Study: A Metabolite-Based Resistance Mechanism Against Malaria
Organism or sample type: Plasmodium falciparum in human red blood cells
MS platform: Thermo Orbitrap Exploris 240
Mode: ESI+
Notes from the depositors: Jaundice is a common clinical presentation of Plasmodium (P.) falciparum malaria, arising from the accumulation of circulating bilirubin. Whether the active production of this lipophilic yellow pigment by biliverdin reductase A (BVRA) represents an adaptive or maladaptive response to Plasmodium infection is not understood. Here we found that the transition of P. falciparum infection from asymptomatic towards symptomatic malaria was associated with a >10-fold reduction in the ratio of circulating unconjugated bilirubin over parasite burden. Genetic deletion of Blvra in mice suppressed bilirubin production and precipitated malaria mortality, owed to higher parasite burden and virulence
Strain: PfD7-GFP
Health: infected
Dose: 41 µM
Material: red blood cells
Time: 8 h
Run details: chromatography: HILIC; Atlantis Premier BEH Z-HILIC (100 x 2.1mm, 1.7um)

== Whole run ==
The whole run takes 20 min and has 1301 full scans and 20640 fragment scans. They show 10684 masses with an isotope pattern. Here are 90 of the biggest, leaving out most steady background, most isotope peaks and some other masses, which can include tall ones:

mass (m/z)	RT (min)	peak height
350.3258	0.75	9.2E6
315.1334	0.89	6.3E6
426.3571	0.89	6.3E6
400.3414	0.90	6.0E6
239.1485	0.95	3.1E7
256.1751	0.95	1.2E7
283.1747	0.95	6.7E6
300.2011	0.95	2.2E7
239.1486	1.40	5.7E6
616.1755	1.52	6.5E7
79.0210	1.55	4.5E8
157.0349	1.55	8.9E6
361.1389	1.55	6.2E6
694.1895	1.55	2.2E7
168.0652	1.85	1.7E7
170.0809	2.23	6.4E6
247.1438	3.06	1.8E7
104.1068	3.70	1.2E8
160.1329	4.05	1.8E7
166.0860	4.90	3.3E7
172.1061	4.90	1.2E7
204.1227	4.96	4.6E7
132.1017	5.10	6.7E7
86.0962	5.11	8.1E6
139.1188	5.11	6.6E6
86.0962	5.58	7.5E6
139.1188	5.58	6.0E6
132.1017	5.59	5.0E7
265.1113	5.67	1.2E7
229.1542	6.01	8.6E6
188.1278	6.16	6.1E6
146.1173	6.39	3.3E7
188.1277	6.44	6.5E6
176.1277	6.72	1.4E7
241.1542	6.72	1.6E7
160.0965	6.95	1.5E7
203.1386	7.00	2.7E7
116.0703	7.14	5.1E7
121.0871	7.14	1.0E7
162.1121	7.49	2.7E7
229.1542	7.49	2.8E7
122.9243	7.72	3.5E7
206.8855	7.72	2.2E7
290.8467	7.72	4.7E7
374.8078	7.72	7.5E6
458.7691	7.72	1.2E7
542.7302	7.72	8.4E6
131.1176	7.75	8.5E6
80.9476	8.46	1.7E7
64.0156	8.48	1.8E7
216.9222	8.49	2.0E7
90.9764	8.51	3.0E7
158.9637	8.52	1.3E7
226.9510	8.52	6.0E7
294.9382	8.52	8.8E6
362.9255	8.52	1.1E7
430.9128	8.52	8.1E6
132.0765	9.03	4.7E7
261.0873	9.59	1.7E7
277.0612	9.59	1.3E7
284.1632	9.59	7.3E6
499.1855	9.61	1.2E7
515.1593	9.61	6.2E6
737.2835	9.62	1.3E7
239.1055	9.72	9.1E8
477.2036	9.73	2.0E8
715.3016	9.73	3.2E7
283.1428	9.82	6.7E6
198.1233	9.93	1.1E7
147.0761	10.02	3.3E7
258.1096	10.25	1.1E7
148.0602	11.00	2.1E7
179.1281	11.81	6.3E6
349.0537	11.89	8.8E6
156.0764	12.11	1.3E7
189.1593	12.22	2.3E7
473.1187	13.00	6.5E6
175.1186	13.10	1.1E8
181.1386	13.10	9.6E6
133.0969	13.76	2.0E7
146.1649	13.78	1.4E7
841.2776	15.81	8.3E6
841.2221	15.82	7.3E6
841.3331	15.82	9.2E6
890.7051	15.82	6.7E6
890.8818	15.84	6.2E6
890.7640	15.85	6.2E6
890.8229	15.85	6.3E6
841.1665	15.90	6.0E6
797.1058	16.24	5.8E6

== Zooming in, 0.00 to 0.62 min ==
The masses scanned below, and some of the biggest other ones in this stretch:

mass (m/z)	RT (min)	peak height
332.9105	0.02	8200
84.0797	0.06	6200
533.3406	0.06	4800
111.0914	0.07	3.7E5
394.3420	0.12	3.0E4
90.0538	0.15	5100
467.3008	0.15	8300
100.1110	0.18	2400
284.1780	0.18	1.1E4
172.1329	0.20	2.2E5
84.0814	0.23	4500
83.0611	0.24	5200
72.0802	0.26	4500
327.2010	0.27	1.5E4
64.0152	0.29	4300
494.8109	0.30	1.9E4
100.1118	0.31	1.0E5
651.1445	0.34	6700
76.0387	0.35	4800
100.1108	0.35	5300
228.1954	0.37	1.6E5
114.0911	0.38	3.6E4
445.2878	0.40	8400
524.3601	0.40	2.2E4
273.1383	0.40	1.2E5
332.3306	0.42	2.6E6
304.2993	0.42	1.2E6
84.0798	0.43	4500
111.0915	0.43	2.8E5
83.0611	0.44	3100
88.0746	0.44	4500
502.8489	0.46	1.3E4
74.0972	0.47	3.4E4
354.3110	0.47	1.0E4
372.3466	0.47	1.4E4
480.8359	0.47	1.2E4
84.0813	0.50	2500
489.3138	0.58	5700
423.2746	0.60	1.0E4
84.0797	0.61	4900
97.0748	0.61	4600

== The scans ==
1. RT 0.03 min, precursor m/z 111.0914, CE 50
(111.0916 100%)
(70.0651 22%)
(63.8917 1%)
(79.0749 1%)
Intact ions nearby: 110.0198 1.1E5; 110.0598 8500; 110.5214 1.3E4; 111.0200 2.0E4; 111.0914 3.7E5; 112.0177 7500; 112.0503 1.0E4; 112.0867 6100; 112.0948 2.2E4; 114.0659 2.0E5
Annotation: Ion formula C6H11N2+; adduct and structure open.
Peaks: m/z 70.0651 C4H8N+ (C2H3N lost) | m/z 111.0916 C6H11N2+ precursor

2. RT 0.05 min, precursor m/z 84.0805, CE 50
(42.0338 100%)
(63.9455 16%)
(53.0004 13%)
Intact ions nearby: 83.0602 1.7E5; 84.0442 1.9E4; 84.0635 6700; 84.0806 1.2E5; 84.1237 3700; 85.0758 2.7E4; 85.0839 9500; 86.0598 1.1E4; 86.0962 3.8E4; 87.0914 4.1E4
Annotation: Ion formula C5H10N+; adduct and structure open. May be an in-source fragment.
Peaks: m/z 42.0338 C2H4N+ (C3H6 lost)

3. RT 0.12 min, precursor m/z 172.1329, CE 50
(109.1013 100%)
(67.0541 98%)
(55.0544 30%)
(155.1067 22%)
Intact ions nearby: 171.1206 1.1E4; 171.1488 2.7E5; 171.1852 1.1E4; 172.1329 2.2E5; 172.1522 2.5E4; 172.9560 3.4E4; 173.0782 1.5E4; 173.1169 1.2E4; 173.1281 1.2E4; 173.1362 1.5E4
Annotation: Ion formula C9H18NO2+; adduct and structure open.
Peaks: m/z 55.0544 C4H7+ | m/z 67.0541 C5H7+ | m/z 109.1013 C8H13+ (CH5NO2 lost) | m/z 155.1067 C9H15O2+ (NH3 lost)

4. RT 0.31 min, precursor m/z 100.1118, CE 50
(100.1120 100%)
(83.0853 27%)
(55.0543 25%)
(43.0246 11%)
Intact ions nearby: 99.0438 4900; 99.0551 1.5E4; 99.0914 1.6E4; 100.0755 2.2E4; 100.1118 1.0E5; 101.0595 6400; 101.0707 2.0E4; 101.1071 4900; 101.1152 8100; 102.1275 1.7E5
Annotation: Ion formula C6H14N+; adduct and structure open.
Peaks: m/z 55.0543 C4H7+ (C2H7N lost) | m/z 83.0853 C6H11+ (NH3 lost) | m/z 100.1120 C6H14N+ precursor

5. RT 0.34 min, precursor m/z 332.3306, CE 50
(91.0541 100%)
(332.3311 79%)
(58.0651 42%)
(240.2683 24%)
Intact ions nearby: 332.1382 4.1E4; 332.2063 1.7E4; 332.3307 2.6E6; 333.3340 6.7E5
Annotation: Benzyl-dimethyl-tetradecylammonium, CCCCCCCCCCCCCC[N+](C)(C)Cc1ccccc1 or a close isomer (C23H42N, [M]+). Class: Benzene and substituted derivatives.
Peaks: m/z 58.0651 C3H8N+ | m/z 91.0541 C7H7+ | m/z 240.2683 C16H34N+ (C7H8 lost) | m/z 332.3311 C23H42N+ precursor

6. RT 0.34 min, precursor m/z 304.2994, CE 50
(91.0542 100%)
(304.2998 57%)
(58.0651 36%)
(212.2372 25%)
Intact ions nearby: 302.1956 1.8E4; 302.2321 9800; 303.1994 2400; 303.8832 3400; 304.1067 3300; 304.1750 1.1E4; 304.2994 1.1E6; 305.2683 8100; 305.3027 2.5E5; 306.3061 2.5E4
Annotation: Benzododecinium, CCCCCCCCCCCC[N+](C)(C)Cc1ccccc1 or a close isomer (C21H38N, [M]+). Class: Benzene and substituted derivatives.
Peaks: m/z 58.0651 C3H8N+ | m/z 91.0542 C7H7+ | m/z 212.2372 C14H30N+ (C7H8 lost) | m/z 304.2998 C21H38N+ precursor

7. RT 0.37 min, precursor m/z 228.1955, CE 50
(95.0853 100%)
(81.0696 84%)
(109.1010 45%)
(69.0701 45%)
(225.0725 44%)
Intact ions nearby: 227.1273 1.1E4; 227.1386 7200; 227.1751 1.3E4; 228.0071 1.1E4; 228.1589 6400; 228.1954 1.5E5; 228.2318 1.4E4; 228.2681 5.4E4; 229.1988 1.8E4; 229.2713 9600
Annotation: Likely formula C13H22O2 ([M+NH4]+, ion C13H26NO2+).
Peaks: m/z 69.0701 C5H9+ | m/z 81.0696 C6H9+ | m/z 95.0853 C7H11+ | m/z 109.1010 C8H13+
Candidates for C13H22O2 [M+NH4]+, with the chance of each: 1,5-Dimethyl-1-vinylhex-4-enyl propionate, C=CC(C)(CCC=C(C)C)OC(=O)CC (7%) | 2-(2,2-dimethyl-6-methylidenecyclohexyl)ethyl acetate, C=C1CCCC(C)(C)C1CCOC(C)=O (4%) | none of these (89%)

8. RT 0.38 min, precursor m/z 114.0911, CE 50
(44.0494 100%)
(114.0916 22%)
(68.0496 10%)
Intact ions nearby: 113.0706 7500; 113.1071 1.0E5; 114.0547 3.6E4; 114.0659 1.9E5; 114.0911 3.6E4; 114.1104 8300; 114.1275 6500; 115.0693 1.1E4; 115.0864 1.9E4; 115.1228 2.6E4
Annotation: Ion formula C6H12NO+; adduct and structure open.
Peaks: m/z 44.0494 C2H6N+ (C4H6O lost) | m/z 68.0496 C4H6N+ (C2H6O lost) | m/z 114.0916 C6H12NO+ precursor

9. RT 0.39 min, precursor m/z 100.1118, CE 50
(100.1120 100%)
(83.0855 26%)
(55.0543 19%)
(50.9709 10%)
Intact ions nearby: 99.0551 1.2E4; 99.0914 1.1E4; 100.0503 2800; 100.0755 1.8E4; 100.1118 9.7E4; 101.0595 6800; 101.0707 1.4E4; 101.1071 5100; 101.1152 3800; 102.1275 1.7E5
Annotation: Ion formula C6H14N+; adduct and structure open.
Peaks: m/z 55.0543 C4H7+ (C2H7N lost) | m/z 83.0855 C6H11+ (NH3 lost) | m/z 100.1120 C6H14N+ precursor

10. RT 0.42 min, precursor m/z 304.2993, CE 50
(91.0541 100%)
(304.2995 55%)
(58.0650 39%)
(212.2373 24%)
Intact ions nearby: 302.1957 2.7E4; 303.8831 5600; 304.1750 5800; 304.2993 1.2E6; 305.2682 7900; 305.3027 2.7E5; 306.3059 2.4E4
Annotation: Ion formula C21H38N+; adduct and structure open. Class: Benzene and substituted derivatives.
Peaks: m/z 58.0650 C3H8N+ | m/z 91.0541 C7H7+ | m/z 212.2373 C14H30N+ (C7H8 lost) | m/z 304.2995 C21H38N+ precursor

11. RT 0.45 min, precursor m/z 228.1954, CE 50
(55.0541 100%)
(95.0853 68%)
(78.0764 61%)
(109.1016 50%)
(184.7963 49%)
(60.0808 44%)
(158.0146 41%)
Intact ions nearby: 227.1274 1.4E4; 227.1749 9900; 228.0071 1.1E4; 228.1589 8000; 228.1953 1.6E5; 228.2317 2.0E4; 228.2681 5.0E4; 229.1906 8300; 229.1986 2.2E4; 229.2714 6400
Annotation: Ion formula C13H26NO2+; adduct and structure open.
Peaks: m/z 55.0541 C4H7+ | m/z 60.0808 C3H10N+ | m/z 95.0853 C7H11+ | m/z 109.1016 C8H13+

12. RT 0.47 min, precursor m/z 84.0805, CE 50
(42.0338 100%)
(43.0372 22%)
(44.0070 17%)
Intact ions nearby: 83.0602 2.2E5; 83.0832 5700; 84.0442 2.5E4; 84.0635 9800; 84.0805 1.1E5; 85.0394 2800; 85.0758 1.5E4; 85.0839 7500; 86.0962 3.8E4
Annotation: Ion formula C5H10N+; adduct and structure open. May be an in-source fragment.
Peaks: m/z 42.0338 C2H4N+ (C3H6 lost)

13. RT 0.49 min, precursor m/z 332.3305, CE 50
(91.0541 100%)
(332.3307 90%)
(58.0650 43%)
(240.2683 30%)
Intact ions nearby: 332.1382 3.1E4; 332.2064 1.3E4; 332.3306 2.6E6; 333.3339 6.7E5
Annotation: Benzyl-dimethyl-tetradecylammonium, CCCCCCCCCCCCCC[N+](C)(C)Cc1ccccc1 or a close isomer (C23H42N, [M]+). Class: Benzene and substituted derivatives.
Peaks: m/z 58.0650 C3H8N+ | m/z 91.0541 C7H7+ | m/z 240.2683 C16H34N+ (C7H8 lost) | m/z 332.3307 C23H42N+ precursor

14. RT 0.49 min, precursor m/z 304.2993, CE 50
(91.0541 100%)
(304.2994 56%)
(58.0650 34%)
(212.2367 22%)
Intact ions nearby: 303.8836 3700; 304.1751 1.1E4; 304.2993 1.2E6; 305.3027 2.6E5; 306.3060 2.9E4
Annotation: Benzododecinium, CCCCCCCCCCCC[N+](C)(C)Cc1ccccc1 or a close isomer (C21H38N, [M]+). Class: Benzene and substituted derivatives.
Peaks: m/z 58.0650 C3H8N+ | m/z 91.0541 C7H7+ | m/z 212.2367 C14H30N+ (C7H8 lost) | m/z 304.2994 C21H38N+ precursor

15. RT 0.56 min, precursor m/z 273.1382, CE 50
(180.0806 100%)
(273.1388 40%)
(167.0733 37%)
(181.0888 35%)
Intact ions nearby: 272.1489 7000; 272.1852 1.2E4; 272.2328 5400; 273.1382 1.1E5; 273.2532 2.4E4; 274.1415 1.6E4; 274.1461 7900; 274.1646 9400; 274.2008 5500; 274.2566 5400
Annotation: Ion formula C19H17N2+; adduct and structure open.
Peaks: m/z 167.0733 C12H9N+• | m/z 180.0806 C13H10N+ (C6H7N lost) | m/z 181.0888 C13H11N+• | m/z 273.1388 C19H17N2+ precursor

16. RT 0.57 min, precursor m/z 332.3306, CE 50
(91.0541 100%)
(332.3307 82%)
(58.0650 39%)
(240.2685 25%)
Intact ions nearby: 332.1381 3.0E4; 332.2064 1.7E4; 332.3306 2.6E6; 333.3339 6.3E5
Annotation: Benzyl-dimethyl-tetradecylammonium, CCCCCCCCCCCCCC[N+](C)(C)Cc1ccccc1 or a close isomer (C23H42N, [M]+). Class: Benzene and substituted derivatives.
Peaks: m/z 58.0650 C3H8N+ | m/z 91.0541 C7H7+ | m/z 240.2685 C16H34N+ (C7H8 lost) | m/z 332.3307 C23H42N+ precursor

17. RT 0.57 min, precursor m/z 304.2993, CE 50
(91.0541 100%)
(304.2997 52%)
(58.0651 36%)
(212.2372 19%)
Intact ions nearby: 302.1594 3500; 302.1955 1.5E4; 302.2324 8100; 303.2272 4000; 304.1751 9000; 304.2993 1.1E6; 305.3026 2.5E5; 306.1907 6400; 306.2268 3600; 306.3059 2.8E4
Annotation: Ion formula C21H38N+; adduct and structure open. Class: Benzene and substituted derivatives.
Peaks: m/z 58.0651 C3H8N+ | m/z 91.0541 C7H7+ | m/z 212.2372 C14H30N+ (C7H8 lost) | m/z 304.2997 C21H38N+ precursor

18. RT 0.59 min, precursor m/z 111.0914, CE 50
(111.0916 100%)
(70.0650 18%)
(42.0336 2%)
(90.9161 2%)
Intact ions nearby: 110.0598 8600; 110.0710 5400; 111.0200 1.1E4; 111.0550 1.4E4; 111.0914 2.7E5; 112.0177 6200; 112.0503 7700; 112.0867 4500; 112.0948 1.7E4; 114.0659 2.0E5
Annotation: Ion formula C6H11N2+; adduct and structure open.
Peaks: m/z 42.0336 C2H4N+ (C4H7N lost) | m/z 70.0650 C4H8N+ (C2H3N lost) | m/z 111.0916 C6H11N2+ precursor

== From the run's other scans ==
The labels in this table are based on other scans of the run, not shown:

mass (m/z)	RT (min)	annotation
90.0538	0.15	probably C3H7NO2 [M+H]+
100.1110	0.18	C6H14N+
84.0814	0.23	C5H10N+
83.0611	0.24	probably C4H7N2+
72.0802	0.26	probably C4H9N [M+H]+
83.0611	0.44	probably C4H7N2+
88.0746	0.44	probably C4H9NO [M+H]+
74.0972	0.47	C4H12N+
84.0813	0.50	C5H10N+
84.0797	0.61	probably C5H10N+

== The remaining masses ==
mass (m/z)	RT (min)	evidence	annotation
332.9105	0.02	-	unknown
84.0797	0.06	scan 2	C5H10N+
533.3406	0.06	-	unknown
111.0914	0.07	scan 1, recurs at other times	C6H11N2+ (perhaps background, or a peak's tail)
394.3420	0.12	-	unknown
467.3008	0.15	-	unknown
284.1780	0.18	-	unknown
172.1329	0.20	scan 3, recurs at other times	C9H18NO2+ (perhaps background, or a peak's tail)
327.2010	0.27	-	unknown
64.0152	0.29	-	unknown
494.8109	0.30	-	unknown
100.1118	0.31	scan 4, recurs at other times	C6H14N+ (perhaps background, or a peak's tail)
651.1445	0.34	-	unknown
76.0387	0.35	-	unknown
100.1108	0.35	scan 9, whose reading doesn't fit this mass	unknown
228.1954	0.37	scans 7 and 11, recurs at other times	probably C13H22O2 [M+NH4]+ (perhaps background, or a peak's tail)
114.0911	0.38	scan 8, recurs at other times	C6H12NO+ (perhaps background, or a peak's tail)
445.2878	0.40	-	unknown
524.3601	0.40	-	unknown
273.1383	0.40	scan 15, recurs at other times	C19H17N2+ (perhaps background, or a peak's tail)
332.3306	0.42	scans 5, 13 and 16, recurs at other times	Benzyl-dimethyl-tetradecylammonium or an isomer, C23H42N [M]+, usually a lab contaminant (perhaps background, or a peak's tail)
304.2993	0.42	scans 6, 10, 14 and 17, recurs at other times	Benzododecinium or an isomer, C21H38N [M]+, usually a lab contaminant (perhaps background, or a peak's tail)
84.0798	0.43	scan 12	C5H10N+
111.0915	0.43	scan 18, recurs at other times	C6H11N2+ (perhaps background, or a peak's tail)
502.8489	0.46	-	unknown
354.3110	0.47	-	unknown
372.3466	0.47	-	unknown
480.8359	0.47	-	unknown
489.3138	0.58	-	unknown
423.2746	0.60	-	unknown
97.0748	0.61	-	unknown